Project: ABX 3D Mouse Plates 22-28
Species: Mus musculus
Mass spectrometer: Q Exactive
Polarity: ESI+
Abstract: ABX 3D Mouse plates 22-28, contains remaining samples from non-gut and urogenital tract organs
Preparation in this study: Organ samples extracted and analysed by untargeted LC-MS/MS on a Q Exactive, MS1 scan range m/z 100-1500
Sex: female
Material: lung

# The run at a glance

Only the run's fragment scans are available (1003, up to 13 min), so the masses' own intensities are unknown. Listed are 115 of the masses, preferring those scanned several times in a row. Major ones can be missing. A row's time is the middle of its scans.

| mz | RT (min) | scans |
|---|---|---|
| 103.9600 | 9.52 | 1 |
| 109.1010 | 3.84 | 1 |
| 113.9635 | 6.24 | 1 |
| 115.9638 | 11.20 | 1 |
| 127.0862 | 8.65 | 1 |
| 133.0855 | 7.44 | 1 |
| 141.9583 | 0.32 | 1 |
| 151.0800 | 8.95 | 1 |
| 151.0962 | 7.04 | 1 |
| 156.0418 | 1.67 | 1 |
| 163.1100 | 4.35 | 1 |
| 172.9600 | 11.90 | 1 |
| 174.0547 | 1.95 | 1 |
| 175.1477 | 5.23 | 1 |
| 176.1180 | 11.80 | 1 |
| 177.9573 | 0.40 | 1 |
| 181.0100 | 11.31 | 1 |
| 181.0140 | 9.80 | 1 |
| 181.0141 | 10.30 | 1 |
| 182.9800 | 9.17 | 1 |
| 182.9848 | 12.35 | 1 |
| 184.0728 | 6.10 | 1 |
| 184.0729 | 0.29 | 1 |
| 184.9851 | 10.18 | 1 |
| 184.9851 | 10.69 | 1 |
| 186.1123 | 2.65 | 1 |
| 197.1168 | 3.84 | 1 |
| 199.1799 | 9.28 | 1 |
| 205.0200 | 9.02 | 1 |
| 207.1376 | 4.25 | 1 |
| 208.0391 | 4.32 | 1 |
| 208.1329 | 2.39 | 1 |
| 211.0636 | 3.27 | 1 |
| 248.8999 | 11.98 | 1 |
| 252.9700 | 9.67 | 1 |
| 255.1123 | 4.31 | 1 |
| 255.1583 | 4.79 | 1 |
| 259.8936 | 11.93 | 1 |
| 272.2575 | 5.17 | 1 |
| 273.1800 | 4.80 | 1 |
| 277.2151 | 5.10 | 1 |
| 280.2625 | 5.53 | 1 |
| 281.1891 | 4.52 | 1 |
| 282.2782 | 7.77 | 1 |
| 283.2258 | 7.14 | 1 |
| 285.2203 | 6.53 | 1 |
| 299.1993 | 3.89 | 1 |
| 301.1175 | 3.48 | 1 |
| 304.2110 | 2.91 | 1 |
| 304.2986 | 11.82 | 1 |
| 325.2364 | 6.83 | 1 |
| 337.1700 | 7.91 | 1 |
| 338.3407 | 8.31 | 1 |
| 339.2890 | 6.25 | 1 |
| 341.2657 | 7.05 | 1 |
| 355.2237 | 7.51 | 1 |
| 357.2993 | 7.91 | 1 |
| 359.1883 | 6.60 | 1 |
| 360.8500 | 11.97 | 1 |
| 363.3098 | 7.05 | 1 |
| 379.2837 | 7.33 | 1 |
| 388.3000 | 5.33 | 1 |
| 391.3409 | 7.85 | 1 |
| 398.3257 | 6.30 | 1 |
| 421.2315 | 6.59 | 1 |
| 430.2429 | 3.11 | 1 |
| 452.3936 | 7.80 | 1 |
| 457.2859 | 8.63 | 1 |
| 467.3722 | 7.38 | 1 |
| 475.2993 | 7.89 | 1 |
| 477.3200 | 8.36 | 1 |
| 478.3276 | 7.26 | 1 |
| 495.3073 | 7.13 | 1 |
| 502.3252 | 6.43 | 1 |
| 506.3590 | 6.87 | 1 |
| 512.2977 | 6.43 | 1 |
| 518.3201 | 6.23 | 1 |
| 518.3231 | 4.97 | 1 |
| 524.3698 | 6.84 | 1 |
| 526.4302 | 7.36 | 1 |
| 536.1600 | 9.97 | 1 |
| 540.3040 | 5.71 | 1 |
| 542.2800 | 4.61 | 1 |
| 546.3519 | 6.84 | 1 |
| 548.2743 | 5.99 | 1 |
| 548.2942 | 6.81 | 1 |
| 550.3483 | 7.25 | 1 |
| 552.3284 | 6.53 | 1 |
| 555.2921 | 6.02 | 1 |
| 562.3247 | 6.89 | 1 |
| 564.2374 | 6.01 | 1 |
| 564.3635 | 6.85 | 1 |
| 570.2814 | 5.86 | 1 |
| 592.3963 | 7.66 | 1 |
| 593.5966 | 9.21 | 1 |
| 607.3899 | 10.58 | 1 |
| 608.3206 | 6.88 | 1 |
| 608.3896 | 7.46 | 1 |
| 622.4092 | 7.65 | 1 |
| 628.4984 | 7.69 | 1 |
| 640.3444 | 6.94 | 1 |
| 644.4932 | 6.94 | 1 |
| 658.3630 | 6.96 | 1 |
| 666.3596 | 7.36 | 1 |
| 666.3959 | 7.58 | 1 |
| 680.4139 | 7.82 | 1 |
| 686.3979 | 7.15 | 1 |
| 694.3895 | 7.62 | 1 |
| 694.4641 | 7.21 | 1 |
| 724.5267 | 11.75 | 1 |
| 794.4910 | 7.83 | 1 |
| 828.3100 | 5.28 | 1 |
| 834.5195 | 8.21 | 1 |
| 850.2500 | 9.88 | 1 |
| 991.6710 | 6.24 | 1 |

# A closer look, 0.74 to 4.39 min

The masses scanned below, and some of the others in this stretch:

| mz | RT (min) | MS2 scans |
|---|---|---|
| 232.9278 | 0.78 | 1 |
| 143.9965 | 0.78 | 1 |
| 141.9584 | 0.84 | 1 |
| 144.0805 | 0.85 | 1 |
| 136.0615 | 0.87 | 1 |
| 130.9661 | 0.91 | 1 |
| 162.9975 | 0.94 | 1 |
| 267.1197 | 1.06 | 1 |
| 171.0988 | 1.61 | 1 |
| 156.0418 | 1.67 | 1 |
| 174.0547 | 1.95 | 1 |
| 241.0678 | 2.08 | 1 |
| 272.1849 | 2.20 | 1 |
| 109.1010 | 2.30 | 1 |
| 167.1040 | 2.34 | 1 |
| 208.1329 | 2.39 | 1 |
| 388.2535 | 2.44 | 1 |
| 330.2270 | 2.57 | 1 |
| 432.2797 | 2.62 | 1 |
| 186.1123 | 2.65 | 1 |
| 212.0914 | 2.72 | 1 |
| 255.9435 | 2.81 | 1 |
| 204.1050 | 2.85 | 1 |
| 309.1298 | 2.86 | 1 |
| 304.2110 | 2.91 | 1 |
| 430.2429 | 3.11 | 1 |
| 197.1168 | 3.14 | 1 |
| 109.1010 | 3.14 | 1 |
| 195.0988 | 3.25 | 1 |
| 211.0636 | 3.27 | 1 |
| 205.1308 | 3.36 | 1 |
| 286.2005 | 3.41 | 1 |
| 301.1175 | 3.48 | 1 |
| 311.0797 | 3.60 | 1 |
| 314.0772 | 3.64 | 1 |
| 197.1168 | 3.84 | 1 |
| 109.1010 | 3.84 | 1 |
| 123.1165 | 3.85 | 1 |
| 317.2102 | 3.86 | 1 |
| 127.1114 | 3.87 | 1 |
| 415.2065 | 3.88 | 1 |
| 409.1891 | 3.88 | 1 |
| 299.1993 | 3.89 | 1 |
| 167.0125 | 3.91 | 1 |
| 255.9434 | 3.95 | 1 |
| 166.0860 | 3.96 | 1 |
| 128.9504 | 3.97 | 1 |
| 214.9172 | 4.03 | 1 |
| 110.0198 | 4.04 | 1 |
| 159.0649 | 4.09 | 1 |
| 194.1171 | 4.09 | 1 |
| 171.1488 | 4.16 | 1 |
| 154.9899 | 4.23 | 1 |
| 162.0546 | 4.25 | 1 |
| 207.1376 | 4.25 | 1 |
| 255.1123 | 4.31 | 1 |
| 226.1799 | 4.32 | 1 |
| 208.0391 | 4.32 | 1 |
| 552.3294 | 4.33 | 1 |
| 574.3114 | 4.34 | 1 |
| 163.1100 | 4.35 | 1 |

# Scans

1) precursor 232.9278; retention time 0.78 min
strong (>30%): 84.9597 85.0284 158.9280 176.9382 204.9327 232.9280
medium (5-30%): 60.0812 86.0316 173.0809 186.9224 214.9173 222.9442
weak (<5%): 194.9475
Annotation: Reads as inorganic or metal-containing ion.

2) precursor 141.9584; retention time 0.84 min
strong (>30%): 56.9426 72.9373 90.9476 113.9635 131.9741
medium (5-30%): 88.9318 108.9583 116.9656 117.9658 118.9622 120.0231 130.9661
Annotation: Reads as inorganic or metal-containing ion.

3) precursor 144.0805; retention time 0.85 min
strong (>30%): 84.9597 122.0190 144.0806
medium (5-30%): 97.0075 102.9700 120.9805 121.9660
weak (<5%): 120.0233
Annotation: Tentative composition C10H10N+. This spectrum alone may not be enough to confirm it. Much of the strong signal is not assigned to this ion.

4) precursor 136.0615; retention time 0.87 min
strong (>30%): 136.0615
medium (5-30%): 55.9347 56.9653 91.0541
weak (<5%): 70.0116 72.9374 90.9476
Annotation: The ion is C5H6N5+. This scan alone may not settle the call.

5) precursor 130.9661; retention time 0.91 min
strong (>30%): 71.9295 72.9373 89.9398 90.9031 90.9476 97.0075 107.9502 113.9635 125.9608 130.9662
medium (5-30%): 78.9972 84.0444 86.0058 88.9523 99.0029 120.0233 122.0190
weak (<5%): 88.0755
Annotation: Likely iron adduct ion: FeC2H5NO2+.

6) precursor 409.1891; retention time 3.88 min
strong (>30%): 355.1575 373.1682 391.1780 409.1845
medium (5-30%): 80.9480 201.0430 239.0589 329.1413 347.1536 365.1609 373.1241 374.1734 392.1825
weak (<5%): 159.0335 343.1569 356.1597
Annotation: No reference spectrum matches. No formula scored well. Mass differences fit H2O to 391.1780, 2 H2O to 373.1682, 3 H2O to 355.1575.

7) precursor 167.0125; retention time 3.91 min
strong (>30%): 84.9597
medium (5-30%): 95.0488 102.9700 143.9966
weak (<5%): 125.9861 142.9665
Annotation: Reads as inorganic or metal-containing ion.

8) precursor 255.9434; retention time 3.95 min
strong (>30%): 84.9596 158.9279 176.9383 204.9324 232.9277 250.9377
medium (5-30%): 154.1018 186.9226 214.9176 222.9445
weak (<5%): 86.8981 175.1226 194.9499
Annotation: Reads as inorganic or metal-containing ion.

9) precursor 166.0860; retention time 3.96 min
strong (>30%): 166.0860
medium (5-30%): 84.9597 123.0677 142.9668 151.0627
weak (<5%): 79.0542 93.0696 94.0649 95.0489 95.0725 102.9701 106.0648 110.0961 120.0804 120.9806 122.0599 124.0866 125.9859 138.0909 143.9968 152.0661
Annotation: Ion C9H12NO2+, likely [M+H]+ of C9H11NO2; structure open.

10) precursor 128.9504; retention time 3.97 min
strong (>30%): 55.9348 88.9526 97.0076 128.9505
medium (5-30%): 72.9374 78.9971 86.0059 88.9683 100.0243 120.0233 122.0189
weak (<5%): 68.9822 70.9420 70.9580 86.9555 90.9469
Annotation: Reads as inorganic or metal-containing ion.

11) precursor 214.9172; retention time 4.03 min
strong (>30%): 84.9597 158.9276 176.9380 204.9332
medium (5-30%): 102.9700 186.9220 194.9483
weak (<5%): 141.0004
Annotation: Reads as inorganic or metal-containing ion.

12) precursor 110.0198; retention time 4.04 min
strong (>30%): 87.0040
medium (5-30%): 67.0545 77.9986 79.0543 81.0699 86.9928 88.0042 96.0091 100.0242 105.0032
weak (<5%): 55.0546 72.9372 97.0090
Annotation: Reads as inorganic or metal-containing ion. This scan alone may not settle the call.

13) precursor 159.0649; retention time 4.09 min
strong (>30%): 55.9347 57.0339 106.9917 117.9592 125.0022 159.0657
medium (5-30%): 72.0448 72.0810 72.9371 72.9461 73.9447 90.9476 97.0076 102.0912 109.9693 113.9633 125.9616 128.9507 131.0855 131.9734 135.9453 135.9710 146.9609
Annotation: Tentative composition C7H11O4+. This scan alone may not settle the call.

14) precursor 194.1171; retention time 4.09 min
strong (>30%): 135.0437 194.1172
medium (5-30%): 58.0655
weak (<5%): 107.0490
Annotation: [M]+ of C11H16NO2; best candidate, uncertain: (4-carboxyphenyl)methyl-trimethylazanium, C[N+](C)(C)Cc1ccc(C(=O)O)cc1.
Structure candidates for C11H16NO2 [M]+, most likely first: (4-carboxyphenyl)methyl-trimethylazanium, C[N+](C)(C)Cc1ccc(C(=O)O)cc1, p=0.58 | (3-carboxyphenyl)methyl-trimethylazanium, C[N+](C)(C)Cc1cccc(C(=O)O)c1, p=0.06 | not listed, p=0.36
Annotated peaks: 194.1172 C11H16NO2+ precursor | 135.0437 C8H7O2+ (loss of C3H9N) | 107.0490 C7H7O+ (loss of C4H9NO) | 58.0655 C3H8N+

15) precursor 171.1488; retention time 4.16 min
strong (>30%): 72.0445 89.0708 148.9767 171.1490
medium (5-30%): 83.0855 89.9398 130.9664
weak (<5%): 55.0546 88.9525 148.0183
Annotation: [M+H]+ of C9H18N2O; best candidate, uncertain: 3-Cyclohexyl-1,1-dimethylurea, CN(C)C(=O)NC1CCCCC1.
Structure candidates for C9H18N2O [M+H]+, most likely first: 3-Cyclohexyl-1,1-dimethylurea, CN(C)C(=O)NC1CCCCC1, p=0.58 | not listed, p=0.42
Annotated peaks: 171.1490 C9H19N2O+ precursor | 89.0708 C3H9N2O+ (loss of C6H10) | 83.0855 C6H11+ (loss of C3H8N2O) | 72.0445 C3H6NO+ (loss of C6H13N) | 55.0546 C4H7+

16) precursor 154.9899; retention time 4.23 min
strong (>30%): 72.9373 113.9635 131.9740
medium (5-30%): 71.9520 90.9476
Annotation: Reads as inorganic or metal-containing ion.

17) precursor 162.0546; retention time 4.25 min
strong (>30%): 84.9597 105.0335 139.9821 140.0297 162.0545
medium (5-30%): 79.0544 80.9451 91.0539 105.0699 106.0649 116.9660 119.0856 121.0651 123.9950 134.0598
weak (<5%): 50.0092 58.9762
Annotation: The ion is C9H8NO2+.

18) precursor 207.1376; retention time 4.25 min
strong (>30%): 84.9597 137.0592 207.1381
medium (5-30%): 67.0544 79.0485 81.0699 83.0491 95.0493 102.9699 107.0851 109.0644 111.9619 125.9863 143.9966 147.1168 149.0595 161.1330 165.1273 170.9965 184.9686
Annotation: Tentative composition C13H19O2+.

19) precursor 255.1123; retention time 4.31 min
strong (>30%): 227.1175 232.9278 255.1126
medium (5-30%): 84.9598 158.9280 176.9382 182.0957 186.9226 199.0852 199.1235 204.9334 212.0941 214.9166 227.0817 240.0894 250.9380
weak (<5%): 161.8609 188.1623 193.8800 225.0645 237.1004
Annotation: The ion is C15H15N2O2+. This scan alone may not settle the call.

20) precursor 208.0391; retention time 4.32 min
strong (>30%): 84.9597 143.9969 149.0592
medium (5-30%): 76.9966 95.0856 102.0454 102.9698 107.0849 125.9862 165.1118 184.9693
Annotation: Reads as inorganic or metal-containing ion.

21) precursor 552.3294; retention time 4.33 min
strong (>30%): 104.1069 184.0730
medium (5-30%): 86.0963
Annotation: Tentatively the lipid LPC 18:2;O2 (C26H50NO9P, [M+H]+).
Annotated peaks: 184.0730 C5H15NO4P+ | 104.1069 C5H14NO+ | 86.0963 C5H12N+

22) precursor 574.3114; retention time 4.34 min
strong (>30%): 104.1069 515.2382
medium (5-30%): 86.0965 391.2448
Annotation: Elutes with scan 21, and together they fit one molecule, C26H50NO9P, as [M+H]+ there and [M+Na]+ here. Tentatively the lipid LPC 18:2;O2 (C26H50NO9P, [M+Na]+).
Annotated peaks: 515.2382 C23H41NaO9P+ (loss of C3H9N) | 391.2448 C21H36NaO5+ | 104.1069 C5H14NO+ | 86.0965 C5H12N+

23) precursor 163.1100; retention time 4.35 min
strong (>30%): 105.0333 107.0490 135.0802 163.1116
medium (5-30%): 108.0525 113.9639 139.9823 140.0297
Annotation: Ion C11H15O+, likely [M+H]+ of C11H14O; structure open.
Annotated peaks: 163.1116 C11H15O+ precursor | 135.0802 C9H11O+ (loss of C2H4) | 107.0490 C7H7O+ (loss of C4H8) | 105.0333 C7H5O+ (loss of C4H10)

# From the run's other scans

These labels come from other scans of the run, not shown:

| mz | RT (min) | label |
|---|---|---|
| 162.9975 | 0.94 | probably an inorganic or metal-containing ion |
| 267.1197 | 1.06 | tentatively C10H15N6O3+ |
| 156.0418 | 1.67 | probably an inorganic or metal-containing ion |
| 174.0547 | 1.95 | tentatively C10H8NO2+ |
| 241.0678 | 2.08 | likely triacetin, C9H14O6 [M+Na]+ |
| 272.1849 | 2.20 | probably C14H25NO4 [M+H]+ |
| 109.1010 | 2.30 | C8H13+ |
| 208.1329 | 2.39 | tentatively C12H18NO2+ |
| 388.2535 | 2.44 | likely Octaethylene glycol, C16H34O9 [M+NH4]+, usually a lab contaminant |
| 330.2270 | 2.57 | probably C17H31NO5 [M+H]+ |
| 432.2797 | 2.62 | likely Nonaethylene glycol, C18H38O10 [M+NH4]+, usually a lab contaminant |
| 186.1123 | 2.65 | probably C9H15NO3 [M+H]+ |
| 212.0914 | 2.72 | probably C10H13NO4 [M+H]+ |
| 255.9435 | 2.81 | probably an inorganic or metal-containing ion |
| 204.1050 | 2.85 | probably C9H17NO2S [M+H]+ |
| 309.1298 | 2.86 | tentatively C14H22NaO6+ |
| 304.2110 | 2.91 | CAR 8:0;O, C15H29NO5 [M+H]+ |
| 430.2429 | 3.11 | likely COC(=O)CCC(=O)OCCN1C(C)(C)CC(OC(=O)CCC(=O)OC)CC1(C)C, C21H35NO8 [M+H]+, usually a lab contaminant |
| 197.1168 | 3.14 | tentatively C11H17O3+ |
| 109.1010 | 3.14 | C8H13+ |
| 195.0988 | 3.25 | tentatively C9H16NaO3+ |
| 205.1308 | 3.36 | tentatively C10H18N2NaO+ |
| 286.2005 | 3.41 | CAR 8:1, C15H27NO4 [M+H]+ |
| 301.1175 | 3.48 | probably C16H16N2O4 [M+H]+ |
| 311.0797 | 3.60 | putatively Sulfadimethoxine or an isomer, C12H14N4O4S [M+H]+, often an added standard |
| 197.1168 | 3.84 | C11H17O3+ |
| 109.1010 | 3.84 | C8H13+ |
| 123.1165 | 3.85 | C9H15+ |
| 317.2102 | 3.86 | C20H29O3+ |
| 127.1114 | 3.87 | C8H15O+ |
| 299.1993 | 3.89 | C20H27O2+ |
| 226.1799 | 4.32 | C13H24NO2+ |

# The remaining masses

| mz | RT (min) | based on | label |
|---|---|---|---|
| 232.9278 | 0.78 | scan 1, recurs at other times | probably an inorganic or metal-containing ion (perhaps background, or a peak's tail) |
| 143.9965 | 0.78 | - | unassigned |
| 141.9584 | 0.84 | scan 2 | probably an inorganic or metal-containing ion |
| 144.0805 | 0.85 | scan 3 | tentatively C10H10N+ (the spectrum may be mixed) |
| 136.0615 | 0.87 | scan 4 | probably C5H6N5+ |
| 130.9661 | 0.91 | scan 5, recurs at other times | probably an iron adduct ion (perhaps background, or a peak's tail) |
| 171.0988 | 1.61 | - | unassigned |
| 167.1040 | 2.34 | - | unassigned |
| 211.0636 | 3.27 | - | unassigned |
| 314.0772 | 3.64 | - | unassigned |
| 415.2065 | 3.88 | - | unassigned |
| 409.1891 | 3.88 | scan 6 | unassigned |
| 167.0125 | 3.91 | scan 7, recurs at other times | probably an inorganic or metal-containing ion (perhaps background, or a peak's tail) |
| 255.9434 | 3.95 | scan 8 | probably an inorganic or metal-containing ion |
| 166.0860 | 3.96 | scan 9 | probably C9H11NO2 [M+H]+ |
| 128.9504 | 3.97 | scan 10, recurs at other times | probably an inorganic or metal-containing ion (perhaps background, or a peak's tail) |
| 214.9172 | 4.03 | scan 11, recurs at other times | probably an inorganic or metal-containing ion (perhaps background, or a peak's tail) |
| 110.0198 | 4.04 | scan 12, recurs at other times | probably an inorganic or metal-containing ion (perhaps background, or a peak's tail) |
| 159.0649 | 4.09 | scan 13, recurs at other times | tentatively C7H11O4+ (perhaps background, or a peak's tail) |
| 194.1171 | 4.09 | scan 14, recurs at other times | tentatively (4-carboxyphenyl)methyl-trimethylazanium, C11H16NO2 [M]+, usually a lab contaminant (perhaps background, or a peak's tail) |
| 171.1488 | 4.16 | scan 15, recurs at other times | tentatively 3-Cyclohexyl-1,1-dimethylurea, C9H18N2O [M+H]+ (perhaps background, or a peak's tail) |
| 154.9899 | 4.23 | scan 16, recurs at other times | probably an inorganic or metal-containing ion (perhaps background, or a peak's tail) |
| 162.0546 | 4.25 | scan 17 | probably C9H8NO2+ |
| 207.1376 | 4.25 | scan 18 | tentatively C13H19O2+ |
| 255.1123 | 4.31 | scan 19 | probably C15H15N2O2+ |
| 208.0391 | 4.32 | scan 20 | probably an inorganic or metal-containing ion |
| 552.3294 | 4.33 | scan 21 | tentatively LPC 18:2;O2, C26H50NO9P [M+H]+ |
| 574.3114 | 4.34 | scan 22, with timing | probably [M+Na]+ of the molecule that gives 552.3294 (tentatively LPC 18:2;O2) |
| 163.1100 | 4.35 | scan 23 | probably C11H14O [M+H]+ |

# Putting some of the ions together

- At 4.33 min, 2 masses probably come from one molecule, tentatively LPC 18:2;O2 (C26H50NO9P): 552.3294 [M+H]+ and 574.3114 [M+Na]+.